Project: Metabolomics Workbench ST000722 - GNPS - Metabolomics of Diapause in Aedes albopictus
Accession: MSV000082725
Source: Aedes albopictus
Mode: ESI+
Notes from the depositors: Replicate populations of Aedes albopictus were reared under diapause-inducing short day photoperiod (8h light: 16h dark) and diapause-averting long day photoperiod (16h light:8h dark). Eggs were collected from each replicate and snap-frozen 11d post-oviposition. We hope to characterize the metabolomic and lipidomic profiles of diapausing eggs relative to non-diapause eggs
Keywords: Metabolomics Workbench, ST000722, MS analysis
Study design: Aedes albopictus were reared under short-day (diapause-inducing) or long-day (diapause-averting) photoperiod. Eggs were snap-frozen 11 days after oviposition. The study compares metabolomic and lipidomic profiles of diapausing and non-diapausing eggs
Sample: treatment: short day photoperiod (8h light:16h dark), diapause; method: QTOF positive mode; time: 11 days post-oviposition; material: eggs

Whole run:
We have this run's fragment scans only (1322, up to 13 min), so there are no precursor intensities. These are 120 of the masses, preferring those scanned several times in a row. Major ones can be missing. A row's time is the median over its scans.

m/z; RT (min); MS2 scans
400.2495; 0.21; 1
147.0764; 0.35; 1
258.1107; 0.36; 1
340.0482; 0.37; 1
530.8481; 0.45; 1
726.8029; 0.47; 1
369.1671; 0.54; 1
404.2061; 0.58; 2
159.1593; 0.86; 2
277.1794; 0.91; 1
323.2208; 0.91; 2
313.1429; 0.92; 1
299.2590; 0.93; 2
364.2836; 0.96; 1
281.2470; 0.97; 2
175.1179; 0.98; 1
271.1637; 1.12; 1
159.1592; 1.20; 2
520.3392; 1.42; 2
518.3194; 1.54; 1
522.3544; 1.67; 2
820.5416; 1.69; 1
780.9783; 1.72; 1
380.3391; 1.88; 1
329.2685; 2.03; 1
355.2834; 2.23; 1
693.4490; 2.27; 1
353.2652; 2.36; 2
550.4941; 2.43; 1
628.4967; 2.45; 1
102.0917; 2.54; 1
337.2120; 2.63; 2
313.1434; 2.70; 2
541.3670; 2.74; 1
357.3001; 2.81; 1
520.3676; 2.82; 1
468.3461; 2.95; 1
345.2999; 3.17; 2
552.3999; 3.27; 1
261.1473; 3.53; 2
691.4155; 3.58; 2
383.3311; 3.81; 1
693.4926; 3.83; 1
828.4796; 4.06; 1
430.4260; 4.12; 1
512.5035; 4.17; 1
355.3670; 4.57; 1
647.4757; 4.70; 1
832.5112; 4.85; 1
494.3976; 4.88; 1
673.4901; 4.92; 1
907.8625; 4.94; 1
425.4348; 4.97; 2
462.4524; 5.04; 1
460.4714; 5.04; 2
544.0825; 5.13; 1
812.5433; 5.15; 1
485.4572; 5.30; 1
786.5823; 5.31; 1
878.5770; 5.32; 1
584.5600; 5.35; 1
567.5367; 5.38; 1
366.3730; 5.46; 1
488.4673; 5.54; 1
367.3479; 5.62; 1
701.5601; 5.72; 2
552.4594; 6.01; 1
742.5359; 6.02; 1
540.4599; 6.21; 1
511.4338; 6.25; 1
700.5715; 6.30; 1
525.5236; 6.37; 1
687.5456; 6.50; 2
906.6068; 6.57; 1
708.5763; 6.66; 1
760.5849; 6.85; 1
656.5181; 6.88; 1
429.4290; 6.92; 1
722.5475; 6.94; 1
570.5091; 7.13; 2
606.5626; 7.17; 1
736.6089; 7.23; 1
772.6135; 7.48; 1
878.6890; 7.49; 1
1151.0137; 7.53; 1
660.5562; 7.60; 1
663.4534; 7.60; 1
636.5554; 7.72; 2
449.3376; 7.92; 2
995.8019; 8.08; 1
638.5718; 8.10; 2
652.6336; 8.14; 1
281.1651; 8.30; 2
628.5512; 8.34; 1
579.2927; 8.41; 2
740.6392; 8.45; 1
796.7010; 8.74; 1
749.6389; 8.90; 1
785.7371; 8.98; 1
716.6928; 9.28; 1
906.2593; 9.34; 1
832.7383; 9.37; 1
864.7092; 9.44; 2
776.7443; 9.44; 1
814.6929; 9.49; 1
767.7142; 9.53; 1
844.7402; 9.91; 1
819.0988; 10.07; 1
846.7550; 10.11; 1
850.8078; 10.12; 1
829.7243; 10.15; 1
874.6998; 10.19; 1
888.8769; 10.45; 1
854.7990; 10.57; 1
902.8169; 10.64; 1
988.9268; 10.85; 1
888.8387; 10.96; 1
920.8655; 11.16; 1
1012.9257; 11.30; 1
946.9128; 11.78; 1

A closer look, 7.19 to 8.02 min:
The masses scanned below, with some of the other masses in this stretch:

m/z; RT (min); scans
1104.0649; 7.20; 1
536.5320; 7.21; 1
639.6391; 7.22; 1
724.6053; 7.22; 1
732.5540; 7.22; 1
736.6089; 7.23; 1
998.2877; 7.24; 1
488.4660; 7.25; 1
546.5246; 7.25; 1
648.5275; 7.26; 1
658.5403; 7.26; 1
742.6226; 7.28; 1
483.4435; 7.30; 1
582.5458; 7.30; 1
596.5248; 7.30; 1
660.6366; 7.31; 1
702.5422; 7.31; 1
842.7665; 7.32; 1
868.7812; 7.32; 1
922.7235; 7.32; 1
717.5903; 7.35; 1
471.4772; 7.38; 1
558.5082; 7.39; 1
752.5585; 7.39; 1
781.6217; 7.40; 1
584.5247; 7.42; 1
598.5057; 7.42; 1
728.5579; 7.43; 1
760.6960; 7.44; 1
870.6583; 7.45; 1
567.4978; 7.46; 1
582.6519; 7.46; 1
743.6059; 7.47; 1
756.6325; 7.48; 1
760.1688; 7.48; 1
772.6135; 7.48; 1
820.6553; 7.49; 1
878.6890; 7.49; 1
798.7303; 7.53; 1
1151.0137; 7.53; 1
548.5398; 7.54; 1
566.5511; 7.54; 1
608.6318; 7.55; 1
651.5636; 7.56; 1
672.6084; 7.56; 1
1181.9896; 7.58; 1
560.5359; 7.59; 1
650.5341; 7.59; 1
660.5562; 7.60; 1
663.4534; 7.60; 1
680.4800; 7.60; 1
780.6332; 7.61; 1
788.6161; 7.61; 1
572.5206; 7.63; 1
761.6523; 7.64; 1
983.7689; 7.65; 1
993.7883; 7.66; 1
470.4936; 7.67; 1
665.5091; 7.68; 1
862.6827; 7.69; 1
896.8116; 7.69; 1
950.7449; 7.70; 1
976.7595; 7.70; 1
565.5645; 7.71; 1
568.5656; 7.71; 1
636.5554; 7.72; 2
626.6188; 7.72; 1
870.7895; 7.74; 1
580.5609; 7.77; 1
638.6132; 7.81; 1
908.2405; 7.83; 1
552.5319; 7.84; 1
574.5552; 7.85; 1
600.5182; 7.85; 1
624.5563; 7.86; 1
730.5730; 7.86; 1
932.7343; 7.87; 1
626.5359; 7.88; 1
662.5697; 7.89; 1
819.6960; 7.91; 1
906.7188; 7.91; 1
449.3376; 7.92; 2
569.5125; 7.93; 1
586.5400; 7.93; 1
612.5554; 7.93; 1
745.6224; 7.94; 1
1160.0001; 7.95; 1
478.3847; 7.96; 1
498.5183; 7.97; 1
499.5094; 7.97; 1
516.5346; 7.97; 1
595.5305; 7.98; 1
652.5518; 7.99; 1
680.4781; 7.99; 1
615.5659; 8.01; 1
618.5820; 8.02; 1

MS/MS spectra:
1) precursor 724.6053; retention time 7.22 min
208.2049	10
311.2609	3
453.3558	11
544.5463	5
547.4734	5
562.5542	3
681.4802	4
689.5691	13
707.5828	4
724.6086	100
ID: Losses from the precursor: H2O + NH3 to 689.5691, C6H10O5 to 562.5542.

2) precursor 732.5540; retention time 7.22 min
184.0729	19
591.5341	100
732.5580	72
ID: Ion formula C40H79NO8P+; adduct and structure open. Class: Glycerophospholipids.
Assigned peaks: 184.0729 C5H15NO4P+ | 591.5341 C38H71O4+ | 732.5580 C40H79NO8P+ precursor

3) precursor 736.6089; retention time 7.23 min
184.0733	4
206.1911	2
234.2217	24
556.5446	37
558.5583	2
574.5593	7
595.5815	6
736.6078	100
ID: Probably HexCer 38:2;O2, C44H83NO8, as [M+H-H2O]+.
Assigned peaks: 206.1911 C14H24N+ | 234.2217 C16H28N+ | 556.5446 C38H70NO+ | 558.5583 C38H72NO+ | 595.5815 C42H75O+ | 736.6078 C44H82NO7+ precursor

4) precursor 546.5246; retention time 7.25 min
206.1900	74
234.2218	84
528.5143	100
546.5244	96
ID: Ion formula C36H68NO2+; adduct and structure open. Class: Fatty Acyls.
Assigned peaks: 206.1900 C14H24N+ | 234.2218 C16H28N+ | 528.5143 C36H66NO+ (loss of H2O) | 546.5244 C36H68NO2+ precursor

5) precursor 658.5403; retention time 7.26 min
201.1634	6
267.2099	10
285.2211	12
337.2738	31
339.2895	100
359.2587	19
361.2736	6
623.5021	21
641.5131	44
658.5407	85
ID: diacylglycerol; DG 18:1_20:5; C41H68O5; [M+NH4]+.
Assigned peaks: 201.1634 C15H21+ | 267.2099 C20H27+ | 285.2211 C20H29O+ | 337.2738 C21H37O3+ | 339.2895 C21H39O3+ | 359.2587 C23H35O3+ | 361.2736 C23H37O3+ | 623.5021 C41H67O4+ (loss of H2O + NH3) | 641.5131 C41H69O5+ (loss of NH3) | 658.5407 C41H72NO5+ precursor

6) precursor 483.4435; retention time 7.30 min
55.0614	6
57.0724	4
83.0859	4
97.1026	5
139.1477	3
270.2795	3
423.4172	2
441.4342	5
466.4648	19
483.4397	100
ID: Losses from the precursor: C2H2O to 441.4342. Fragments with one fitting formula: 139.1477 C10H19+, 83.0859 C6H11+.

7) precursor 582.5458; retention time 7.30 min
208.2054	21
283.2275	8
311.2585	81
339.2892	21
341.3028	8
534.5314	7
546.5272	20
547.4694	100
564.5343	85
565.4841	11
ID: Ion formula C36H72NO4+; adduct and structure open.
Assigned peaks: 208.2054 C14H26N+ | 283.2275 C17H31O3+ | 311.2585 C19H35O3+ | 339.2892 C21H39O3+ | 341.3028 C21H41O3+ | 564.5343 C36H70NO3+ (loss of H2O)

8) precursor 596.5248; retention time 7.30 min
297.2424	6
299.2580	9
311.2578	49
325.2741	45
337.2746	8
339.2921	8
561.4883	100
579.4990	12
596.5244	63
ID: DG 16:1_17:1, C36H66O5, [M+NH4]+; diacylglycerol by its class-specific fragments.
Assigned peaks: 297.2424 C18H33O3+ | 299.2580 C18H35O3+ | 311.2578 C19H35O3+ | 325.2741 C20H37O3+ | 337.2746 C21H37O3+ | 561.4883 C36H65O4+ (loss of H2O + NH3) | 579.4990 C36H67O5+ (loss of NH3) | 596.5244 C36H70NO5+ precursor

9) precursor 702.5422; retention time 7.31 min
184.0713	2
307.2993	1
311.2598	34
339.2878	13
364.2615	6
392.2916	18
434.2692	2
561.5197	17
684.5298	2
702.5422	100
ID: Tentatively the lipid PE O-34:2 (C39H76NO7P, [M+H]+).
Assigned peaks: 307.2993 C21H39O+ | 311.2598 C22H33N+• | 339.2878 C21H39O3+ | 392.2916 C20H43NO4P+ | 684.5298 C39H75NO6P+ (loss of H2O) | 702.5422 C39H77NO7P+ precursor

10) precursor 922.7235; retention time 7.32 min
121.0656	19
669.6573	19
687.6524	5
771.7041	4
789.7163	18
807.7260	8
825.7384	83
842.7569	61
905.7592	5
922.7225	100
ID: Losses from the precursor: HPO3 to 842.7569. Fragments with one fitting formula: 121.0656 C8H9O+.

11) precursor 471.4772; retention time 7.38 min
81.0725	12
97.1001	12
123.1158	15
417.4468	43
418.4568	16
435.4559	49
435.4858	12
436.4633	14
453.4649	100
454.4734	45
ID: Ion C30H63O3+, likely [M+H]+ of C30H62O3; structure open. Class: Fatty Acyls.
Assigned peaks: 97.1001 C7H13+ | 123.1158 C9H15+ | 417.4468 C30H57+ (loss of 3 H2O) | 435.4559 C30H59O+ (loss of 2 H2O) | 453.4649 C30H61O2+ (loss of H2O)

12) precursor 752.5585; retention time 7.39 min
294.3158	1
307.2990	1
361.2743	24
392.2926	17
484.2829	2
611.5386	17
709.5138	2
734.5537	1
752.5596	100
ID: Lipid PE O-38:5 (C43H78NO7P, [M+H]+); chains and positions are not fixed.
Assigned peaks: 294.3158 C20H40N+ | 307.2990 C21H39O+ | 361.2743 C23H37O3+ | 484.2829 C25H43NO6P+ | 611.5386 C41H71O3+ | 709.5138 C41H74O7P+ (loss of C2H5N) | 752.5596 C43H79NO7P+ precursor

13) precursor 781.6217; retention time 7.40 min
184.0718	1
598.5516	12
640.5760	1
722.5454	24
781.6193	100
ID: Ion C43H87N2NaO6P+, likely [M+Na]+ of C43H87N2O6P; structure open. Class: Sphingolipids.
Assigned peaks: 722.5454 C40H78NNaO6P+ (loss of C3H9N) | 781.6193 C43H87N2NaO6P+ precursor

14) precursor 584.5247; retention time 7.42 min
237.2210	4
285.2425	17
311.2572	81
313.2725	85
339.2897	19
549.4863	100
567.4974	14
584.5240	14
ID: The fragments point to diacylglycerol: DG 16:0_16:1, C35H66O5, [M+NH4]+. Chain lengths come from the fragments; sn-positions and double-bond positions are open.
Assigned peaks: 237.2210 C16H29O+ | 285.2425 C17H33O3+ | 311.2572 C19H35O3+ | 313.2725 C19H37O3+ | 339.2897 C21H39O3+ | 549.4863 C35H65O4+ (loss of H2O + NH3) | 567.4974 C35H67O5+ (loss of NH3) | 584.5240 C35H70NO5+ precursor

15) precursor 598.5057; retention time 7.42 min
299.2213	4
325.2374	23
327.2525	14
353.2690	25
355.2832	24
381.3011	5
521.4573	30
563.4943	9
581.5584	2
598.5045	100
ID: Ion C35H68NO6+, likely [M+NH4]+ of C35H64O6; structure open. Class: Glycerolipids.
Assigned peaks: 299.2213 C17H31O4+ | 325.2374 C19H33O4+ | 327.2525 C19H35O4+ | 353.2690 C21H37O4+ | 355.2832 C21H39O4+ | 381.3011 C23H41O4+ | 521.4573 C33H61O4+ (loss of C2H7NO2) | 598.5045 C35H68NO6+ precursor

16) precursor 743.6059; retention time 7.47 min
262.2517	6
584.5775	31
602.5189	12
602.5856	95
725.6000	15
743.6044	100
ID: Tentatively the lipid PE-Cer 40:2;O2 (C42H83N2O6P, [M+H]+).
Assigned peaks: 262.2517 C18H32N+ | 584.5775 C40H74NO+ | 602.5856 C40H76NO2+ | 743.6044 C42H84N2O6P+ precursor

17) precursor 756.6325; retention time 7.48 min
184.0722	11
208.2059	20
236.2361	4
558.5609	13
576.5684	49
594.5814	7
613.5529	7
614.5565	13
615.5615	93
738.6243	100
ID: Ion C44H86NO8+, likely [M+H]+ of C44H85NO8; structure open. Class: Sphingolipids.
Assigned peaks: 208.2059 C14H26N+ | 236.2361 C16H30N+ | 558.5609 C38H72NO+ | 576.5684 C38H74NO2+ | 594.5814 C38H76NO3+ | 613.5529 C41H73O3+ | 738.6243 C44H84NO7+ (loss of H2O)

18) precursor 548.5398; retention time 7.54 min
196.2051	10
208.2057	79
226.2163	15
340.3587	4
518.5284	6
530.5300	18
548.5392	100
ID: Ion formula C36H70NO2+; adduct and structure open. Class: Sphingolipids.
Assigned peaks: 196.2051 C13H26N+ | 208.2057 C14H26N+ | 226.2163 C14H28NO+ | 340.3587 C22H46NO+ | 518.5284 C35H68NO+ (loss of CH2O) | 530.5300 C36H68NO+ (loss of H2O) | 548.5392 C36H70NO2+ precursor

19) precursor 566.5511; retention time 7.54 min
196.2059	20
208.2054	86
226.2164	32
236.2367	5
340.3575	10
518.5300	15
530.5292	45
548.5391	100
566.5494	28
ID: Tentatively the lipid Cer 36:1;O2 (C36H71NO3, [M+H]+).
Assigned peaks: 196.2059 C13H26N+ | 208.2054 C14H26N+ | 226.2164 C14H28NO+ | 236.2367 C16H30N+ | 340.3575 C22H46NO+ | 518.5300 C35H68NO+ (loss of CH4O2) | 530.5292 C36H68NO+ (loss of 2 H2O) | 548.5391 C36H70NO2+ (loss of H2O) | 566.5494 C36H72NO3+ precursor

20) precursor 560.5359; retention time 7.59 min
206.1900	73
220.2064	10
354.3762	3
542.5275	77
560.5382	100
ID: Candidate ion formulas, none certain: C32H70N3O4+ 0.69. The first would be C32H69N3O4 as [M+H]+. Under C32H70N3O4+: peaks explained: 542.5275 C32H68N3O3+, 220.2064 C15H26N+, 206.1900 C14H24N+.

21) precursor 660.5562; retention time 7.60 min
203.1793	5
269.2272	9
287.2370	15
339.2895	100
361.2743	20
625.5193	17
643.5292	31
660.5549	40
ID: The fragments point to diacylglycerol: DG 18:1_20:4, C41H70O5, [M+NH4]+.
Assigned peaks: 203.1793 C15H23+ | 269.2272 C20H29+ | 287.2370 C20H31O+ | 339.2895 C21H39O3+ | 361.2743 C23H37O3+ | 625.5193 C41H69O4+ (loss of H2O + NH3) | 643.5292 C41H71O5+ (loss of NH3) | 660.5549 C41H74NO5+ precursor

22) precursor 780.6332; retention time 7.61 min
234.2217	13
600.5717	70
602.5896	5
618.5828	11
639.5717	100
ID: Ion C46H86NO8+, likely [M+H]+ of C46H85NO8; structure open.
Assigned peaks: 234.2217 C16H28N+ | 600.5717 C40H74NO2+ | 602.5896 C40H76NO2+ | 618.5828 C40H76NO3+ | 639.5717 C43H75O3+

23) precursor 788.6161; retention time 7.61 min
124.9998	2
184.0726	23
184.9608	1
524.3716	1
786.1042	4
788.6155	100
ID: Fragments are those of a phosphatidylcholine. Mass fits PC 36:1, C44H86NO8P, as [M+H]+.
Assigned peaks: 124.9998 C2H6O4P+ | 184.0726 C5H15NO4P+ | 524.3716 C26H55NO7P+ | 788.6155 C44H87NO8P+ precursor

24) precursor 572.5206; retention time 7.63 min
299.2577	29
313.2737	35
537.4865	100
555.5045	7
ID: Best ion formula, uncertain: C34H70NO5+.
Assigned peaks: 299.2577 C18H35O3+ | 313.2737 C19H37O3+ | 537.4865 C34H65O4+ (loss of H2O + NH3)

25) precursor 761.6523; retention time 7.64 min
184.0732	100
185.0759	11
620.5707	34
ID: SM 38:0;O2, C43H89N2O6P, [M+H]+; sphingomyelin by its class-specific fragments.
Assigned peaks: 184.0732 C5H15NO4P+ | 620.5707 C36H79NO4P+

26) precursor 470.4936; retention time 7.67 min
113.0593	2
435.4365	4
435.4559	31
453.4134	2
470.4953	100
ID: Ion formula C30H64NO2+; adduct and structure open. Class: Fatty Acyls.
Assigned peaks: 435.4559 C30H59O+ (loss of H2O + NH3) | 470.4953 C30H64NO2+ precursor

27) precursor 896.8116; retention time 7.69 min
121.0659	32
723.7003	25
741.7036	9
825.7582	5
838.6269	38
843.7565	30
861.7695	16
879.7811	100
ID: Losses from the precursor: NH3 to 879.7811, H2O + NH3 to 861.7695.

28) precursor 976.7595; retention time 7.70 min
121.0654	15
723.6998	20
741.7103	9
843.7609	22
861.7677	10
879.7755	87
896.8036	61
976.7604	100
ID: Losses from the precursor: SO3 to 896.8036. Fragments with one fitting formula: 121.0654 C8H9O+.

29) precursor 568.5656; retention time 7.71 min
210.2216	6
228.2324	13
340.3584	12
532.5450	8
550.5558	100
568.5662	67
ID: Probably Cer 36:0;O2, C36H73NO3, as [M+H]+.
Assigned peaks: 210.2216 C14H28N+ | 228.2324 C14H30NO+ | 340.3584 C22H46NO+ | 532.5450 C36H70NO+ (loss of 2 H2O) | 550.5558 C36H72NO2+ (loss of H2O) | 568.5662 C36H74NO3+ precursor

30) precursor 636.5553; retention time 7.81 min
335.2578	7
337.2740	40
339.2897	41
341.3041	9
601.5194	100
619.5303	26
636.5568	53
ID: Lipid: DG 18:1_18:2 (C39H70O5, [M+NH4]+).
Assigned peaks: 335.2578 C21H35O3+ | 337.2740 C21H37O3+ | 339.2897 C21H39O3+ | 341.3041 C21H41O3+ | 601.5194 C39H69O4+ (loss of H2O + NH3) | 619.5303 C39H71O5+ (loss of NH3) | 636.5568 C39H74NO5+ precursor

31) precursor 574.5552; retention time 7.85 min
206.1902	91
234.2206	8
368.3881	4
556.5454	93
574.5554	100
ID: Ion formula C38H72NO2+; adduct and structure open.
Assigned peaks: 206.1902 C14H24N+ | 234.2206 C16H28N+ | 368.3881 C24H50NO+ | 556.5454 C38H70NO+ (loss of H2O) | 574.5554 C38H72NO2+ precursor

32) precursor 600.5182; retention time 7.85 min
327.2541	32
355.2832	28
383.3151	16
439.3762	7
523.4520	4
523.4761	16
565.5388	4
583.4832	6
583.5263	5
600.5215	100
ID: [M+NH4]+ of TG 32:0, C35H66O6 (rule-based lipid annotation). Only the total of carbons and double bonds is known.
Assigned peaks: 327.2541 C19H35O4+ | 355.2832 C21H39O4+ | 383.3151 C23H43O4+ | 439.3762 C27H51O4+ | 600.5215 C35H70NO6+ precursor

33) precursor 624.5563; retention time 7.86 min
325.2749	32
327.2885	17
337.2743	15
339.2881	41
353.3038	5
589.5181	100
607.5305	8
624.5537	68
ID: Level 3: DG 35:2 | C38H70O5 | [M+NH4]+.
Assigned peaks: 325.2749 C20H37O3+ | 327.2885 C20H39O3+ | 337.2743 C21H37O3+ | 339.2881 C21H39O3+ | 353.3038 C22H41O3+ | 589.5181 C38H69O4+ (loss of H2O + NH3) | 607.5305 C38H71O5+ (loss of NH3) | 624.5537 C38H74NO5+ precursor

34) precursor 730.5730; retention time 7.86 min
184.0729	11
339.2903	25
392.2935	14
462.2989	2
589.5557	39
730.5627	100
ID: Ion formula C41H81NO7P+; adduct and structure open. Class: Glycerophospholipids.
Assigned peaks: 184.0729 C5H15NO4P+ | 339.2903 C21H39O3+ | 462.2989 C23H45NO6P+ | 589.5557 C39H73O3+

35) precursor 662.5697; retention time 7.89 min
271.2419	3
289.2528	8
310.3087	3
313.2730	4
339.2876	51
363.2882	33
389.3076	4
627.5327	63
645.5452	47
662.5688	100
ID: DG 18:1_20:3, C41H72O5, [M+NH4]+; diacylglycerol by its class-specific fragments.
Assigned peaks: 271.2419 C20H31+ | 289.2528 C20H33O+ | 310.3087 C20H40NO+ | 313.2730 C19H37O3+ | 339.2876 C21H39O3+ | 363.2882 C23H39O3+ | 627.5327 C41H71O4+ (loss of H2O + NH3) | 645.5452 C41H73O5+ (loss of NH3) | 662.5688 C41H76NO5+ precursor

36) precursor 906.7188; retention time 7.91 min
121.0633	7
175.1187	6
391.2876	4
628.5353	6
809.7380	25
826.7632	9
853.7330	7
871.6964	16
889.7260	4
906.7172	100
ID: Losses from the precursor: SO3 to 826.7632.

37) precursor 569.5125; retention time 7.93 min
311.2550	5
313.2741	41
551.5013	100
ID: Best ion formula, uncertain: C35H69O5+.
Assigned peaks: 313.2741 C19H37O3+ | 551.5013 C35H67O4+ (loss of H2O)

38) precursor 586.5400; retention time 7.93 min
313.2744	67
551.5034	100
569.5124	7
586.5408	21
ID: [M+NH4]+ of DG 16:0_16:0, C35H68O5 (rule-based lipid annotation).
Assigned peaks: 313.2744 C19H37O3+ | 551.5034 C35H67O4+ (loss of H2O + NH3) | 569.5124 C35H69O5+ (loss of NH3) | 586.5408 C35H72NO5+ precursor

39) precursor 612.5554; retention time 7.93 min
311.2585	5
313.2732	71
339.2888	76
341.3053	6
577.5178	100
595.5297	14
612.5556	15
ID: diacylglycerol; DG 16:0_18:1; C37H70O5; [M+NH4]+.
Assigned peaks: 311.2585 C19H35O3+ | 313.2732 C19H37O3+ | 339.2888 C21H39O3+ | 341.3053 C21H41O3+ | 577.5178 C37H69O4+ (loss of H2O + NH3) | 595.5297 C37H71O5+ (loss of NH3) | 612.5556 C37H74NO5+ precursor

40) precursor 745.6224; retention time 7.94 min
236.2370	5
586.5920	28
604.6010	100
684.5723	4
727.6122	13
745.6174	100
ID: Ion C42H86N2O6P+, likely [M+H]+ of C42H85N2O6P; structure open. Class: Organic phosphoric acids and derivatives.
Assigned peaks: 236.2370 C16H30N+ | 586.5920 C40H76NO+ | 604.6010 C40H78NO2+ | 727.6122 C42H84N2O5P+ (loss of H2O) | 745.6174 C42H86N2O6P+ precursor

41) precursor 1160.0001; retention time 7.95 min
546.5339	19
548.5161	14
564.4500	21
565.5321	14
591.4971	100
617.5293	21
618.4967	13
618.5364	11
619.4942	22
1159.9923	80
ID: Comes out with scan 38, and together they fit one molecule, C35H68O5, as [M+NH4]+ there and [2M+Na]+ here. So this ion is probably C70H136NaO10+.

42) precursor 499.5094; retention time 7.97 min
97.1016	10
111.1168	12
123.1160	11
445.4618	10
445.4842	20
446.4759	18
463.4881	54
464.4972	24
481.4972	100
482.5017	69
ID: Ion formula C32H67O3+; adduct and structure open. Another ion of the same compound would help confirm this.
Assigned peaks: 97.1016 C7H13+ | 111.1168 C8H15+ | 123.1160 C9H15+ | 463.4881 C32H63O+ (loss of 2 H2O) | 481.4972 C32H65O2+ (loss of H2O)

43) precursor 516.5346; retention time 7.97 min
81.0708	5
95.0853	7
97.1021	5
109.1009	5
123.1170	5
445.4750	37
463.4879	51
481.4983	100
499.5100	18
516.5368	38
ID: Ion C32H70NO3+, likely [M+NH4]+ of C32H66O3; structure open.
Assigned peaks: 95.0853 C7H11+ | 109.1009 C8H13+ | 123.1170 C9H15+ | 445.4750 C32H61+ | 463.4879 C32H63O+ (loss of 2 H2O + NH3) | 481.4983 C32H65O2+ (loss of H2O + NH3) | 499.5100 C32H67O3+ (loss of NH3) | 516.5368 C32H70NO3+ precursor

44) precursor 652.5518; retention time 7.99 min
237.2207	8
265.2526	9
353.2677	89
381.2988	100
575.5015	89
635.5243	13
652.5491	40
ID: Ion C39H74NO6+, likely [M+NH4]+ of C39H70O6; structure open. Class: Glycerolipids.
Assigned peaks: 237.2207 C16H29O+ | 265.2526 C18H33O+ | 353.2677 C21H37O4+ | 381.2988 C23H41O4+ | 575.5015 C37H67O4+ (loss of C2H7NO2) | 635.5243 C39H71O6+ (loss of NH3) | 652.5491 C39H74NO6+ precursor

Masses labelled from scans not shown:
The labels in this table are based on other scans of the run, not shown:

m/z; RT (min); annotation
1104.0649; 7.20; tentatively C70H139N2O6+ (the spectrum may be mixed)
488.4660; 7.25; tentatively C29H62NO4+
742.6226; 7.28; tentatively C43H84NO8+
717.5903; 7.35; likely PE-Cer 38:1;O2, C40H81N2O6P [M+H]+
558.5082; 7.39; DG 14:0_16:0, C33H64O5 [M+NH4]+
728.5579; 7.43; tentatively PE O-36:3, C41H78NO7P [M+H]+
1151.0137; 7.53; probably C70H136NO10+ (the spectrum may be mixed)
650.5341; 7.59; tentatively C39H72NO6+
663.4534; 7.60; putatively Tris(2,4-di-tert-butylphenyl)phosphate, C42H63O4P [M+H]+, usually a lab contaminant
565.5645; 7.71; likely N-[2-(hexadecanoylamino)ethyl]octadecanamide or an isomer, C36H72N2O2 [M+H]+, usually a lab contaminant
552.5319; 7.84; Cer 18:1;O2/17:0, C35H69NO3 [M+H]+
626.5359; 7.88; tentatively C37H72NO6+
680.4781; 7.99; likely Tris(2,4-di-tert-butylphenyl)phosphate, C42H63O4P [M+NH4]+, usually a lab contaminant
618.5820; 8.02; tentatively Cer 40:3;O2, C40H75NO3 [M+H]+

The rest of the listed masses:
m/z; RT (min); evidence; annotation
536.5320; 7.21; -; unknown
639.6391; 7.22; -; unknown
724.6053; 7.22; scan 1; unknown
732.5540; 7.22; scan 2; C40H79NO8P+
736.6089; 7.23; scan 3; likely HexCer 38:2;O2, C44H83NO8 [M+H-H2O]+
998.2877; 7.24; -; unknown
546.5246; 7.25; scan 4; C36H68NO2+
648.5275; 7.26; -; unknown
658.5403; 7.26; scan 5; DG 18:1_20:5, C41H68O5 [M+NH4]+
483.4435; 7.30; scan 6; unknown
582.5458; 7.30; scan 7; C36H72NO4+
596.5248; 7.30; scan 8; DG 16:1_17:1, C36H66O5 [M+NH4]+
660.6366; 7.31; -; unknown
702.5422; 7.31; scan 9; tentatively PE O-34:2, C39H76NO7P [M+H]+
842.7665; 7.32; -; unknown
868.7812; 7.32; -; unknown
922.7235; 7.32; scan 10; unknown
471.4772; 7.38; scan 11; probably C30H62O3 [M+H]+
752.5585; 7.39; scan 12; PE O-38:5, C43H78NO7P [M+H]+
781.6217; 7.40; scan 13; probably C43H87N2O6P [M+Na]+
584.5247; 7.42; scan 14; DG 16:0_16:1, C35H66O5 [M+NH4]+
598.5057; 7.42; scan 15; probably C35H64O6 [M+NH4]+
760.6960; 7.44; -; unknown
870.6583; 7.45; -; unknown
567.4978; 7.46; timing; probably [M+H]+ of the molecule that gives 584.5247 (DG 16:0_16:1)
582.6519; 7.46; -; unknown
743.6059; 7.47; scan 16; tentatively PE-Cer 40:2;O2, C42H83N2O6P [M+H]+
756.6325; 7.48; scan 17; probably C44H85NO8 [M+H]+
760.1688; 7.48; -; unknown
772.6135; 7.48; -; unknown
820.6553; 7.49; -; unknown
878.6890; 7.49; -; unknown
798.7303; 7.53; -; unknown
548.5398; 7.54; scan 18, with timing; probably [M+H-H2O]+ of the molecule that gives 566.5511 (tentatively Cer 36:1;O2)
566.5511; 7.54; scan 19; tentatively Cer 36:1;O2, C36H71NO3 [M+H]+
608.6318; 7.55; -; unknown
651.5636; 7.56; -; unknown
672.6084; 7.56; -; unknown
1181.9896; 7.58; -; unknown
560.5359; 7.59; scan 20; unknown
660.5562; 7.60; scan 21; DG 18:1_20:4, C41H70O5 [M+NH4]+
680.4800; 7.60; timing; probably [M+NH4]+ of the molecule that gives 663.4534 (putatively Tris(2,4-di-tert-butylphenyl)phosphate), usually a lab contaminant
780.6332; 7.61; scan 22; probably C46H85NO8 [M+H]+
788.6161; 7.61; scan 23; PC 36:1, C44H86NO8P [M+H]+
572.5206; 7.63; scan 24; tentatively C34H70NO5+
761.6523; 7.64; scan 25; SM 38:0;O2, C43H89N2O6P [M+H]+
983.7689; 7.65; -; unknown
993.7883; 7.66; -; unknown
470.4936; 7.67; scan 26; C30H64NO2+
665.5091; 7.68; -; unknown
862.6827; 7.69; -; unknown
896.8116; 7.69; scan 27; unknown
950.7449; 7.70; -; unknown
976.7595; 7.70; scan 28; unknown
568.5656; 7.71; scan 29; likely Cer 36:0;O2, C36H73NO3 [M+H]+
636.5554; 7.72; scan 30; DG 18:1_18:2, C39H70O5 [M+NH4]+
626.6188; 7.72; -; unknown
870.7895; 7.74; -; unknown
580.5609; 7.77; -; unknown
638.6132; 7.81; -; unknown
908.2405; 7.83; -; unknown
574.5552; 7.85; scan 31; C38H72NO2+
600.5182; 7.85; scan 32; TG 32:0, C35H66O6 [M+NH4]+
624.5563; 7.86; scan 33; DG 35:2, C38H70O5 [M+NH4]+
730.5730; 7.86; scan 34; C41H81NO7P+
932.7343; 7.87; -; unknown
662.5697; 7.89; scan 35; DG 18:1_20:3, C41H72O5 [M+NH4]+
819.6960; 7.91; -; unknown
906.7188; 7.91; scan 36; unknown
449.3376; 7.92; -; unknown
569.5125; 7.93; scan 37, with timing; probably [M+H]+ of the molecule that gives 586.5400 (DG 16:0_16:0)
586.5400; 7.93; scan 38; DG 16:0_16:0, C35H68O5 [M+NH4]+
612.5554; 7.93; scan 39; DG 16:0_18:1, C37H70O5 [M+NH4]+
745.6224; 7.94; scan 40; probably C42H85N2O6P [M+H]+
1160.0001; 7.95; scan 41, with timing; probably [2M+Na]+ of the molecule that gives 586.5400 (DG 16:0_16:0)
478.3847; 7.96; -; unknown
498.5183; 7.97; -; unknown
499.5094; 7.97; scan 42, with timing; probably [M+H]+ of the molecule that gives 516.5346 (C32H66O3)
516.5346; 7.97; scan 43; probably C32H66O3 [M+NH4]+
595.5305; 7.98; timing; probably [M+H]+ of the molecule that gives 612.5554 (DG 16:0_18:1)
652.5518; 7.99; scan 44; probably C39H70O6 [M+NH4]+
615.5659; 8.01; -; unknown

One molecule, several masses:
- At 7.42 min, 2 masses probably come from one molecule, DG 16:0_16:1 (C35H66O5): 584.5247 [M+NH4]+ and 567.4978 [M+H]+.
- At 7.54 min, 2 masses probably come from one molecule, tentatively Cer 36:1;O2 (C36H71NO3): 566.5511 [M+H]+ and 548.5398 [M+H-H2O]+.
- At 7.60 min, 2 masses probably come from one molecule, putatively Tris(2,4-di-tert-butylphenyl)phosphate (C42H63O4P), usually a lab contaminant: 663.4534 [M+H]+ and 680.4800 [M+NH4]+.
- At 7.93 min, 3 masses probably come from one molecule, DG 16:0_16:0 (C35H68O5): 586.5400 [M+NH4]+, 569.5125 [M+H]+ and 1160.0001 [2M+Na]+.
- At 7.93 min, 2 masses probably come from one molecule, DG 16:0_18:1 (C37H70O5): 612.5554 [M+NH4]+ and 595.5305 [M+H]+.
- At 7.97 min, 2 masses probably come from one molecule, C32H66O3: 516.5346 [M+NH4]+ and 499.5094 [M+H]+.